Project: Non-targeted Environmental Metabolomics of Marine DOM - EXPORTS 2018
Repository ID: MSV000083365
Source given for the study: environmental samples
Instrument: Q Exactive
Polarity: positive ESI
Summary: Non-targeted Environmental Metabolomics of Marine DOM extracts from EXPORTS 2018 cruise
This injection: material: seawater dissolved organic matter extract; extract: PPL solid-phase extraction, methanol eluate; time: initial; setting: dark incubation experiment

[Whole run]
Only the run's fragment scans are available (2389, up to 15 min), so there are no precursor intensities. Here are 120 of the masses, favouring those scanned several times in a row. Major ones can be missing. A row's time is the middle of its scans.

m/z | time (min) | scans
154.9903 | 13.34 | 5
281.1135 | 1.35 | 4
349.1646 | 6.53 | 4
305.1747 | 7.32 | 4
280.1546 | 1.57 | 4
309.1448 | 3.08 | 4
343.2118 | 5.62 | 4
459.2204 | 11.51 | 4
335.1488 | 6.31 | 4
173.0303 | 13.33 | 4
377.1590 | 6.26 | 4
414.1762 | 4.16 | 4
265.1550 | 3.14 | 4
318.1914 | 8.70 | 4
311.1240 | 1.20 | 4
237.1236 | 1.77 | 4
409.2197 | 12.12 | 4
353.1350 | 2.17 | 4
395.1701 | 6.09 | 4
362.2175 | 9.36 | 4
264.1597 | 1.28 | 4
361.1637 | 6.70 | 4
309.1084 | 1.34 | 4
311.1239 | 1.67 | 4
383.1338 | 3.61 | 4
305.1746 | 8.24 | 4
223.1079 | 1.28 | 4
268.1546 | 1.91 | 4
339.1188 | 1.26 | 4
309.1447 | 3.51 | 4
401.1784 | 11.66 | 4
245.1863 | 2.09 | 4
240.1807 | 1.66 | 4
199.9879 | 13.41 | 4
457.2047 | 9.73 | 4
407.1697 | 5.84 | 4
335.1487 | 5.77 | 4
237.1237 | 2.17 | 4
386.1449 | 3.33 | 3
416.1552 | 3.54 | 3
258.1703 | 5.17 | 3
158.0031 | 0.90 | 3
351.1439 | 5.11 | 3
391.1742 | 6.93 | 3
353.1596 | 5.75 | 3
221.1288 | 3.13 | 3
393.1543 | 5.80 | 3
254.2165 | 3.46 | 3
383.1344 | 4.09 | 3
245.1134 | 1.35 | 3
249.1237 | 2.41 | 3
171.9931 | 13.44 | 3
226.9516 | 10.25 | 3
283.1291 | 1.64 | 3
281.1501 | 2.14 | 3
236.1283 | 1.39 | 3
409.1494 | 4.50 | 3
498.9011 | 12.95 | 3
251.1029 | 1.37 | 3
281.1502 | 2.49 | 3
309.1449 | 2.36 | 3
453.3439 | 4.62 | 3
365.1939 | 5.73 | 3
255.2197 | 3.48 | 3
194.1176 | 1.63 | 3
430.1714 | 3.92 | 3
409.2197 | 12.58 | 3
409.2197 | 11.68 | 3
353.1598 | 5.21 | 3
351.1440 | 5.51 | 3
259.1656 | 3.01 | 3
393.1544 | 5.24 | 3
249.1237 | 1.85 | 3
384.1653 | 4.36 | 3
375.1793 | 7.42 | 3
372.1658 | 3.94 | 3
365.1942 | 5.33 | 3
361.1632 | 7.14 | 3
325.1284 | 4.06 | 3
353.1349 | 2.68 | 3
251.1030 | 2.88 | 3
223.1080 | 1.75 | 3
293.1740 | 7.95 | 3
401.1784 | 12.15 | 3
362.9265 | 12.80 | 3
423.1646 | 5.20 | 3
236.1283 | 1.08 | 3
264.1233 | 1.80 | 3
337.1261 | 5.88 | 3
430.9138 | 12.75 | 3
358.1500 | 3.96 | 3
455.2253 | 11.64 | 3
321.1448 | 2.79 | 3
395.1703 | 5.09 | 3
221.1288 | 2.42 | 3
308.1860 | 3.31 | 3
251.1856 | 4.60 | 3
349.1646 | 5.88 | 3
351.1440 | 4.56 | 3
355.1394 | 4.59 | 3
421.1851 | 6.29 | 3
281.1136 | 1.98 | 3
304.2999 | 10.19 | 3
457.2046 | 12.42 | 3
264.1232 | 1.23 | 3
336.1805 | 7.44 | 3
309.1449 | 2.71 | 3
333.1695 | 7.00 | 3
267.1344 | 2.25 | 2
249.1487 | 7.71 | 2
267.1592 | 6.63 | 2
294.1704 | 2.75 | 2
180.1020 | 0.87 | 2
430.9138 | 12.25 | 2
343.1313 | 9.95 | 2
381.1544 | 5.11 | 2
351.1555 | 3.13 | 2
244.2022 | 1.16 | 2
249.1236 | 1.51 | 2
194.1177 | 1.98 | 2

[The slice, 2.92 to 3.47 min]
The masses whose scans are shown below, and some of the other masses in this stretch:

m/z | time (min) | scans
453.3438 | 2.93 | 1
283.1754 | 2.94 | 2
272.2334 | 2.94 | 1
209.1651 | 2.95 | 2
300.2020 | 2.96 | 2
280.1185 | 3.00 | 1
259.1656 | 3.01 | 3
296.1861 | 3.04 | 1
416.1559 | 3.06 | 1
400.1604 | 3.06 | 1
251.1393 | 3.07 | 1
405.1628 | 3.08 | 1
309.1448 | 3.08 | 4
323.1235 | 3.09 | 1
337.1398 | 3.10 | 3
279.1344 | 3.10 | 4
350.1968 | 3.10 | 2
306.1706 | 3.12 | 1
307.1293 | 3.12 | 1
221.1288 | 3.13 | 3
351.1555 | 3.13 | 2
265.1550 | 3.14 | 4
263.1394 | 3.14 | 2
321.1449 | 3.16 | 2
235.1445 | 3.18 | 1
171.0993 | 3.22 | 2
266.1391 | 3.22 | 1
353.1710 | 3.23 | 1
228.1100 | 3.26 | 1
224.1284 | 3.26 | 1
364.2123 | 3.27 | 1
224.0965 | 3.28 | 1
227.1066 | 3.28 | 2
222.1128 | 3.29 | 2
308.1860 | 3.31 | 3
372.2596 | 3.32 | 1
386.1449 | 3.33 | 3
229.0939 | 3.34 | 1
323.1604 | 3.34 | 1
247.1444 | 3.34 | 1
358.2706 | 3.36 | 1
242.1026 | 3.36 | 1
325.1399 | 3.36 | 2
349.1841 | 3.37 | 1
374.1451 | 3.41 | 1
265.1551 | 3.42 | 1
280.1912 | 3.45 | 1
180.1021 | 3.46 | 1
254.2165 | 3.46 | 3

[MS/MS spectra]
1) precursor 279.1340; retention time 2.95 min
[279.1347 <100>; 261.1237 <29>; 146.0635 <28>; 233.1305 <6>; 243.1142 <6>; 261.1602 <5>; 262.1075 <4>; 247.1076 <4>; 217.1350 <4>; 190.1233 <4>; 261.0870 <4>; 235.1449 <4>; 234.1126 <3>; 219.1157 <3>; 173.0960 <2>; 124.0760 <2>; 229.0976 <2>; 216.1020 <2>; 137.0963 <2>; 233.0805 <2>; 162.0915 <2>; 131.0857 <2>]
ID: Best ion formula, uncertain: C14H19N2O4+.

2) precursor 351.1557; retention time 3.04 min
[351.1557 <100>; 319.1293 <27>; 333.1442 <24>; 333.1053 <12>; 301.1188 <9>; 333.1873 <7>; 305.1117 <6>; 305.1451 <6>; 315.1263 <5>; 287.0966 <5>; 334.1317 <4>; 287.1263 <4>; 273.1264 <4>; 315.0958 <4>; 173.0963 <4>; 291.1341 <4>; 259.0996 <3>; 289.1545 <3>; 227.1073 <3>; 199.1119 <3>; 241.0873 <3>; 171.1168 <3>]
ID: Best ion formula, uncertain: C17H23N2O6+. Estimated probability 0.85.
Assigned peaks:
- 171.1168: C13H15+
- 173.0963: C12H13O+
- 199.1119: C14H15O+
- 227.1073: C15H15O2+
- 289.1545: C16H21N2O3+ (CH2O3 lost)
- 291.1341: C15H19N2O4+ (C2H4O2 lost)
- 301.1188: C16H17N2O4+
- 319.1293: C16H19N2O5+ (CH4O lost)
- 333.1442: C17H21N2O5+ (H2O lost)
- 351.1557: precursor

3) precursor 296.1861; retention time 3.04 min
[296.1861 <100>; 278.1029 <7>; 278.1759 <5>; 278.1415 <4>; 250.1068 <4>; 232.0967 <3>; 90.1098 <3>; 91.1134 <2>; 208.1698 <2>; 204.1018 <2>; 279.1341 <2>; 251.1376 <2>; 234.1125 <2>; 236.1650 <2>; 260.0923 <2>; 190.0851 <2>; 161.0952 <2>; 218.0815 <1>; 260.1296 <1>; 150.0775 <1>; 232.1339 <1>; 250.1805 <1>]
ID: Best ion formula, uncertain: C16H26NO4+.

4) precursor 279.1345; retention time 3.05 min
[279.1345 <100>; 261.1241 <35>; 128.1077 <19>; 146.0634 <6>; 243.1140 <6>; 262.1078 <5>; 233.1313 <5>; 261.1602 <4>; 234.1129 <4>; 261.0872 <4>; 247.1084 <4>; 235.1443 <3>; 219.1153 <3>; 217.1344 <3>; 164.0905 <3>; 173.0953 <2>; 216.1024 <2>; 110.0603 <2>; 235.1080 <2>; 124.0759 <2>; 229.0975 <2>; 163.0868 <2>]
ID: Best ion formula, uncertain: C14H19N2O4+. Estimated probability 0.54.
Assigned peaks:
- 110.0603: C6H8NO+
- 124.0759: C7H10NO+
- 128.1077: C7H14NO+
- 163.0868: C9H11N2O+
- 173.0953: C12H13O+
- 216.1024: C13H14NO2+ (CH5NO2 lost)
- 217.1344: C13H17N2O+ (CH2O3 lost)
- 229.0975: C13H13N2O2+
- 234.1129: C13H16NO3+ (CH3NO lost)
- 235.1080: C12H15N2O3+ (C2H4O lost)
- 235.1443: C13H19N2O2+ (CO2 lost)
- 247.1084: C13H15N2O3+ (CH4O lost)
- 261.1241: C14H17N2O3+ (H2O lost)
- 262.1078: C14H16NO4+ (NH3 lost)
- 279.1345: precursor

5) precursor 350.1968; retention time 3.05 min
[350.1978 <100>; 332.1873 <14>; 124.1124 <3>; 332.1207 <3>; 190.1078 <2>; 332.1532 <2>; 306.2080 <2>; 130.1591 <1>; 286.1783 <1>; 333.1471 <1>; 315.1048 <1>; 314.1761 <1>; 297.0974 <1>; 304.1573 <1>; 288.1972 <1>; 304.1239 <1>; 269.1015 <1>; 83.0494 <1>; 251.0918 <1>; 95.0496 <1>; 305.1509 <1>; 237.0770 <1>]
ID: Best ion formula, uncertain: C19H28NO5+.

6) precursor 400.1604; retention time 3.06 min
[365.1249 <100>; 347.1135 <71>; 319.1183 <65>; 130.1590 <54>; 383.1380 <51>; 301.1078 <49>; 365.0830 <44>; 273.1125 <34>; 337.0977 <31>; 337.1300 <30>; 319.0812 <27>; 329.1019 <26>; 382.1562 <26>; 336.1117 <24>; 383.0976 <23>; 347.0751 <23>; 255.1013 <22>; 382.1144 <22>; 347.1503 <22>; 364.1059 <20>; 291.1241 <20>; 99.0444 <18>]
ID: Composition C18H26NO9+; not identified further. Estimated probability 1.00.
Assigned peaks:
- 99.0444: C5H7O2+
- 255.1013: C16H15O3+
- 273.1125: C16H17O4+
- 301.1078: C17H17O5+
- 319.0812: C16H15O7+
- 319.1183: C17H19O6+
- 329.1019: C18H17O6+
- 347.1135: C18H19O7+ (2 H2O + NH3 lost)

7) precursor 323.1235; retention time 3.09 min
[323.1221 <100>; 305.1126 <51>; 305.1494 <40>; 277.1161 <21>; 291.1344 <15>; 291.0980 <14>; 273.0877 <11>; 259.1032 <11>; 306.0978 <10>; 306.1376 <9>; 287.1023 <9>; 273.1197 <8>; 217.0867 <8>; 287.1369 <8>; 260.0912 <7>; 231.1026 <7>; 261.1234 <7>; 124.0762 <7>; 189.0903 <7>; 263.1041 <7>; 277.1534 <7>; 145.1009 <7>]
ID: Best ion formula, uncertain: C15H19N2O6+. Estimated probability 0.76.
Assigned peaks:
- 124.0762: C7H10NO+
- 145.1009: C11H13+
- 189.0903: C12H13O2+
- 217.0867: C13H13O3+
- 231.1026: C14H15O3+ (CH4N2O3 lost)
- 260.0912: C14H14NO4+ (CH5NO2 lost)
- 261.1234: C14H17N2O3+ (CH2O3 lost)
- 273.0877: C14H13N2O4+
- 287.1023: C15H15N2O4+ (2 H2O lost)
- 291.0980: C14H15N2O5+ (CH4O lost)
- 305.1126: C15H17N2O5+ (H2O lost)
- 306.0978: C15H16NO6+ (NH3 lost)
- 323.1221: precursor

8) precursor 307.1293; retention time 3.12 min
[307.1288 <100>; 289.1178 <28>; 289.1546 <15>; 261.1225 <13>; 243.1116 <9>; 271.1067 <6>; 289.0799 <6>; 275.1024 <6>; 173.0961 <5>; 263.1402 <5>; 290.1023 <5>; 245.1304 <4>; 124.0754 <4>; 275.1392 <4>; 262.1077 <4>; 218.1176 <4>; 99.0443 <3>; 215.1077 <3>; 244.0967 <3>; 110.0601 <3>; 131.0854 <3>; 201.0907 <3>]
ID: Best ion formula, uncertain: C15H19N2O5+. Estimated probability 0.85.
Assigned peaks:
- 99.0443: C5H7O2+
- 110.0601: C6H8NO+
- 124.0754: C7H10NO+
- 131.0854: C10H11+
- 173.0961: C12H13O+
- 201.0907: C13H13O2+
- 215.1077: C14H15O2+ (CH4N2O3 lost)
- 218.1176: C13H16NO2+ (C2H3NO3 lost)
- 244.0967: C14H14NO3+ (CH5NO2 lost)
- 261.1225: C14H17N2O3+ (CH2O2 lost)
- 262.1077: C14H16NO4+ (CH3NO lost)
- 275.1024: C14H15N2O4+ (CH4O lost)
- 289.1178: C15H17N2O4+ (H2O lost)
- 290.1023: C15H16NO5+ (NH3 lost)
- 307.1288: precursor

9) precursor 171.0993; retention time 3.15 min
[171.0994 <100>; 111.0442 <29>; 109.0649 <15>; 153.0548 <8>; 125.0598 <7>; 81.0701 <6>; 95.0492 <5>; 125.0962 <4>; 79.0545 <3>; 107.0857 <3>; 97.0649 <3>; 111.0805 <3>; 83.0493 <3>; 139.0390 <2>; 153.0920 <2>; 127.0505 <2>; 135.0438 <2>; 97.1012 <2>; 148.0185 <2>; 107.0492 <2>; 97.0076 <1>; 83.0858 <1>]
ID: Small ions: 127.0505 C5H7N2O2+, 125.0598 C7H9O2+, 111.0442 C6H7O2+, 97.0649 C6H9O+, 95.0492 C6H7O+.

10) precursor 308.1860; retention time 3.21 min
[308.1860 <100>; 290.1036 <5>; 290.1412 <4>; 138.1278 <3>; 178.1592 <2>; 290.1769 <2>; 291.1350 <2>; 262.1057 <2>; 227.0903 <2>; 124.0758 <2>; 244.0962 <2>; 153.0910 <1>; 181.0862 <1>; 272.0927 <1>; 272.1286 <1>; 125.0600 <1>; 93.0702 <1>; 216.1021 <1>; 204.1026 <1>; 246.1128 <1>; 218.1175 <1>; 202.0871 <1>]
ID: Best ion formula, uncertain: C17H26NO4+. This scan alone may not settle the call.

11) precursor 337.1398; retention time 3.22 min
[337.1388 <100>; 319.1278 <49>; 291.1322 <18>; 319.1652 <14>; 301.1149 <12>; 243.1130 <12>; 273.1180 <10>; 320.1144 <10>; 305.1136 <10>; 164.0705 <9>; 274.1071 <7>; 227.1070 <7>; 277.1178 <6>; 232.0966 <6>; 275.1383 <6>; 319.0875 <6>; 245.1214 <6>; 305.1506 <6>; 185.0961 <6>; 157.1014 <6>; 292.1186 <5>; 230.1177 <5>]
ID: Best ion formula, uncertain: C16H21N2O6+.

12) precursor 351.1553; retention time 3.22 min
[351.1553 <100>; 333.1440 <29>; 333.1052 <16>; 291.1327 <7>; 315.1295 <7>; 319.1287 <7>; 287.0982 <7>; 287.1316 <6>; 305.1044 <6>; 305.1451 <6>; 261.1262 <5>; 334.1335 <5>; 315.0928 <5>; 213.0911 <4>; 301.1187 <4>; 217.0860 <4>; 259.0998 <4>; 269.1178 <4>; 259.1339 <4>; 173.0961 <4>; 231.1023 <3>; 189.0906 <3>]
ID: Best ion formula, uncertain: C17H23N2O6+. Another ion of the same compound would help confirm this.

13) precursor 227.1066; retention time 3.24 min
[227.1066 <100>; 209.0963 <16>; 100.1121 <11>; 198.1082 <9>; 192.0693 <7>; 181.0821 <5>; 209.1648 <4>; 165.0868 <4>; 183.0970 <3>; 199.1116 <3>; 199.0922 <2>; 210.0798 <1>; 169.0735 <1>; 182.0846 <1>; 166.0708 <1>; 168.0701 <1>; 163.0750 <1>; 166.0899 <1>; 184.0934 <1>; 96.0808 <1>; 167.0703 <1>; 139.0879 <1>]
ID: Best ion formula, uncertain: C15H15O2+. The call may need more than this one scan.

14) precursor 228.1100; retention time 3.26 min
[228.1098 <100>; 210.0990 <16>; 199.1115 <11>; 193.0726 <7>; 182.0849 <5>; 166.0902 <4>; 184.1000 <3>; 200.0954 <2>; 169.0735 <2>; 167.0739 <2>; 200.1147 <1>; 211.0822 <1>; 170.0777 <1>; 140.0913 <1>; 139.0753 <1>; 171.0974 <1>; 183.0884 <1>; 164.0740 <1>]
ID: Neutral losses: H2O to 210.0990, H2O + NH3 to 193.0726.

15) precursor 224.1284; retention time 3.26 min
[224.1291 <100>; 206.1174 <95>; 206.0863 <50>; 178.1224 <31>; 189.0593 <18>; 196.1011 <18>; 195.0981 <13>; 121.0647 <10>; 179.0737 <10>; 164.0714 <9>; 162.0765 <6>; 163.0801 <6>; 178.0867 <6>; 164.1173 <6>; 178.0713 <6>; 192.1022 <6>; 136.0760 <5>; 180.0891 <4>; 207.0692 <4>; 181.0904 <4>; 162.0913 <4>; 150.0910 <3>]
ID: Best ion formula, uncertain: C12H18NO3+. Another ion of the same compound would help confirm this. Estimated probability 0.73.
Assigned peaks:
- 121.0647: C8H9O+
- 136.0760: C8H10NO+ (C4H8O2 lost)
- 164.0714: C9H10NO2+ (C3H8O lost)
- 178.0867: C10H12NO2+ (C2H6O lost)
- 178.1224: C11H16NO+ (CH2O2 lost)
- 192.1022: C11H14NO2+ (CH4O lost)
- 206.1174: C12H16NO2+ (H2O lost)
- 224.1291: precursor

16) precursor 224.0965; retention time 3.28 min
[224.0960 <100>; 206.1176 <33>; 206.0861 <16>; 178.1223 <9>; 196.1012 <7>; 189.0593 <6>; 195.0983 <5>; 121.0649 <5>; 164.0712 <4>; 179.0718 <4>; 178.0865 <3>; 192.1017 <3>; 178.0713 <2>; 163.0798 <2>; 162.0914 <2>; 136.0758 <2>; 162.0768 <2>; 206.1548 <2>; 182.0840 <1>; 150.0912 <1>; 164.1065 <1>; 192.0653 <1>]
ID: Neutral losses: H2O to 206.0861, CO to 196.1012, H2O + NH3 to 189.0593.

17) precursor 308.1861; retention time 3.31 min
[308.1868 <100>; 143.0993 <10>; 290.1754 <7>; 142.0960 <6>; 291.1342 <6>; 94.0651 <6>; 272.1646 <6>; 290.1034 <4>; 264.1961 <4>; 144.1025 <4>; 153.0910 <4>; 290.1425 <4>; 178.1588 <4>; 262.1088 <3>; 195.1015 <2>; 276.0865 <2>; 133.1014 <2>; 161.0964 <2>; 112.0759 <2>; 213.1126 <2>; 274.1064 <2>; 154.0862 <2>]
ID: Best ion formula, uncertain: C17H26NO4+. Estimated probability 0.54.
Assigned peaks:
- 94.0651: C6H8N+
- 112.0759: C6H10NO+
- 133.1014: C10H13+
- 153.0910: C9H13O2+
- 154.0862: C8H12NO2+
- 161.0964: C11H13O+
- 178.1588: C12H20N+
- 195.1015: C11H15O3+
- 213.1126: C11H17O4+ (C6H9N lost)
- 264.1961: C16H26NO2+ (CO2 lost)
- 272.1646: C17H22NO2+ (2 H2O lost)
- 290.1754: C17H24NO3+ (H2O lost)
- 308.1868: precursor

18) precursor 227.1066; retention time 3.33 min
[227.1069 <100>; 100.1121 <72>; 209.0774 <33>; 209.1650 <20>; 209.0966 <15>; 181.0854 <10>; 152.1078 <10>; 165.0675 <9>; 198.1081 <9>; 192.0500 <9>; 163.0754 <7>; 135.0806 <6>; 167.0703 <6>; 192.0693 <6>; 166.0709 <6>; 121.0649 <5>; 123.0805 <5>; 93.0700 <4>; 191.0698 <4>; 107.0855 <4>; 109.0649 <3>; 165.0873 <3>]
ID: Best ion formula, uncertain: C15H15O2+. The call may need more than this one scan.

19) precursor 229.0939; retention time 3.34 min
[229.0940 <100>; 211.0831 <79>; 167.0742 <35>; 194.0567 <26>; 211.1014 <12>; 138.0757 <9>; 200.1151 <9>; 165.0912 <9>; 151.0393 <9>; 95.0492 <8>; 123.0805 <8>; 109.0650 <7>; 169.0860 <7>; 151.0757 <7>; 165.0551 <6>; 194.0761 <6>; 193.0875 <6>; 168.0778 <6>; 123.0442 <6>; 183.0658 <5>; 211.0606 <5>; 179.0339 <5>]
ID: Neutral losses: H2O to 211.0831, H2O + NH3 to 194.0567. Small ions: 165.0912 C10H13O2+, 151.0757 C9H11O2+, 123.0442 C7H7O2+, 109.0650 C7H9O+, 95.0492 C6H7O+.

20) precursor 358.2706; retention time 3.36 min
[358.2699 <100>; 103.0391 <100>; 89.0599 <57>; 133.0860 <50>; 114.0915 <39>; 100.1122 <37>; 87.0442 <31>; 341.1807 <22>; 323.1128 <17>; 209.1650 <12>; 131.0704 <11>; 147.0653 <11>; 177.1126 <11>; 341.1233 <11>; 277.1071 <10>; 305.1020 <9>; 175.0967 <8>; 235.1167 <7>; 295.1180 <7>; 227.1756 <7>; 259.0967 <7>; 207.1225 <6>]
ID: Tentatively 6-[6-(6-aminohexanoylamino)hexanoylamino]hexanoic acid, NCCCCCC(=O)NCCCCCC(=O)NCCCCCC(=O)O or a related isomer (C18H35N3O4, [M+H]+). Estimated probability 0.51.
Assigned peaks:
- 87.0442: C4H7O2+
- 100.1122: C6H14N+
- 103.0391: C4H7O3+
- 114.0915: C6H12NO+
- 131.0704: C6H11O3+
- 147.0653: C6H11O4+
- 175.0967: C8H15O4+
- 209.1650: C12H21N2O+
- 227.1756: C12H23N2O2+
- 358.2699: precursor
Chance of each structure for C18H35N3O4 [M+H]+:
- 6-[6-(6-aminohexanoylamino)hexanoylamino]hexanoic acid, NCCCCCC(=O)NCCCCCC(=O)NCCCCCC(=O)O (0.27)
- not listed (0.73)

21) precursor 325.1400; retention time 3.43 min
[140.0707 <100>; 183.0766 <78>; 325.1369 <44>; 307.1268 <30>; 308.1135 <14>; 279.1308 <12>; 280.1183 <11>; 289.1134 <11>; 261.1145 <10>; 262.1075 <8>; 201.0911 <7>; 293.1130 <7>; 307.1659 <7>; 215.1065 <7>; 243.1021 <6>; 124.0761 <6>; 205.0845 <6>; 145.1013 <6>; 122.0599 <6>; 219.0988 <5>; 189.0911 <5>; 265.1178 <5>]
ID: Best ion formula, uncertain: C15H21N2O6+. This scan alone may not settle the call. Estimated probability 0.81.
Assigned peaks:
- 122.0599: C7H8NO+
- 124.0761: C7H10NO+
- 140.0707: C7H10NO2+
- 145.1013: C11H13+
- 183.0766: C8H11N2O3+
- 189.0911: C12H13O2+
- 201.0911: C13H13O2+
- 215.1065: C14H15O2+
- 262.1075: C14H16NO4+ (CH5NO2 lost)
- 265.1178: C13H17N2O4+ (C2H4O2 lost)
- 280.1183: C14H18NO5+ (CH3NO lost)
- 293.1130: C14H17N2O5+ (CH4O lost)
- 308.1135: C15H18NO6+ (NH3 lost)
- 325.1369: precursor

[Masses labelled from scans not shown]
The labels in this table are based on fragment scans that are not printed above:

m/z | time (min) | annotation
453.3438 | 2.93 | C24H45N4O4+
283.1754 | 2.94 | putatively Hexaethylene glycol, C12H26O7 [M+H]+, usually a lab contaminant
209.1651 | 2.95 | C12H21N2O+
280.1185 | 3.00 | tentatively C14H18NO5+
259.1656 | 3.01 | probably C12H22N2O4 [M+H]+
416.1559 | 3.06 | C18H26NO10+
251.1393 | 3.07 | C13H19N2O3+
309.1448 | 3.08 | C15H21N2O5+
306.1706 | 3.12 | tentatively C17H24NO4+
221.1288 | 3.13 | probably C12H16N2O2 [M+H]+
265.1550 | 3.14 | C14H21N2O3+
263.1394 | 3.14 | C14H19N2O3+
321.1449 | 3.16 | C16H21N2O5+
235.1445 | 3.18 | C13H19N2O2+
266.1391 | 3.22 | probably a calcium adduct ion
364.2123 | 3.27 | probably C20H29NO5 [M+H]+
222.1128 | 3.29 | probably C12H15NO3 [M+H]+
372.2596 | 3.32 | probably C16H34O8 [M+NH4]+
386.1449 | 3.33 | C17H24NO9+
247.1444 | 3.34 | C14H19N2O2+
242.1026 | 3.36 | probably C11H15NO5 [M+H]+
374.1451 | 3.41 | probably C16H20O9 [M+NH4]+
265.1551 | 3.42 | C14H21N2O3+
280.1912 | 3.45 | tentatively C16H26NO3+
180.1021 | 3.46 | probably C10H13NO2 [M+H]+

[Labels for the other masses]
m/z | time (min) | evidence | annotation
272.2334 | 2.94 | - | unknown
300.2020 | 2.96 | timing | probably [M+NH4]+ of the molecule that gives 283.1754 (putatively Hexaethylene glycol), usually a lab contaminant
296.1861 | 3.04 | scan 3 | tentatively C16H26NO4+
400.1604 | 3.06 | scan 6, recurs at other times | C18H26NO9+ (perhaps background, or a peak's tail)
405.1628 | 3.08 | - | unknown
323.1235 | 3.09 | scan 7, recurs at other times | tentatively C15H19N2O6+ (perhaps background, or a peak's tail)
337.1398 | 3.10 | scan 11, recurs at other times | tentatively C16H21N2O6+ (perhaps background, or a peak's tail)
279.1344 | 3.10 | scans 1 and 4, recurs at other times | tentatively C14H19N2O4+ (perhaps background, or a peak's tail)
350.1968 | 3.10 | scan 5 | tentatively C19H28NO5+
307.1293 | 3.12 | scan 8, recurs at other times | tentatively C15H19N2O5+ (perhaps background, or a peak's tail)
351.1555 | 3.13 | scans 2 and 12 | tentatively C17H23N2O6+
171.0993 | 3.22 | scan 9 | unknown
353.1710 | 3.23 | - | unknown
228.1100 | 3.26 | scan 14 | unknown
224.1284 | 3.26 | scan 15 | tentatively C12H18NO3+
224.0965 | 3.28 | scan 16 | unknown
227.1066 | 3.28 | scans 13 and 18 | tentatively C15H15O2+
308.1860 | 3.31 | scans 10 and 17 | tentatively C17H26NO4+
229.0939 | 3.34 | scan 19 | unknown
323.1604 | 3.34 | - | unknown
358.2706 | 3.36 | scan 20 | tentatively 6-[6-(6-aminohexanoylamino)hexanoylamino]hexanoic acid or an isomer, C18H35N3O4 [M+H]+, usually a lab contaminant
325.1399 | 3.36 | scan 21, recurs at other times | tentatively C15H21N2O6+ (perhaps background, or a peak's tail)
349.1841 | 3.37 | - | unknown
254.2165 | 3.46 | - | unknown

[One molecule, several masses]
- At 2.94 min, 2 masses probably come from one molecule, putatively Hexaethylene glycol (C12H26O7), usually a lab contaminant: 283.1754 [M+H]+ and 300.2020 [M+NH4]+.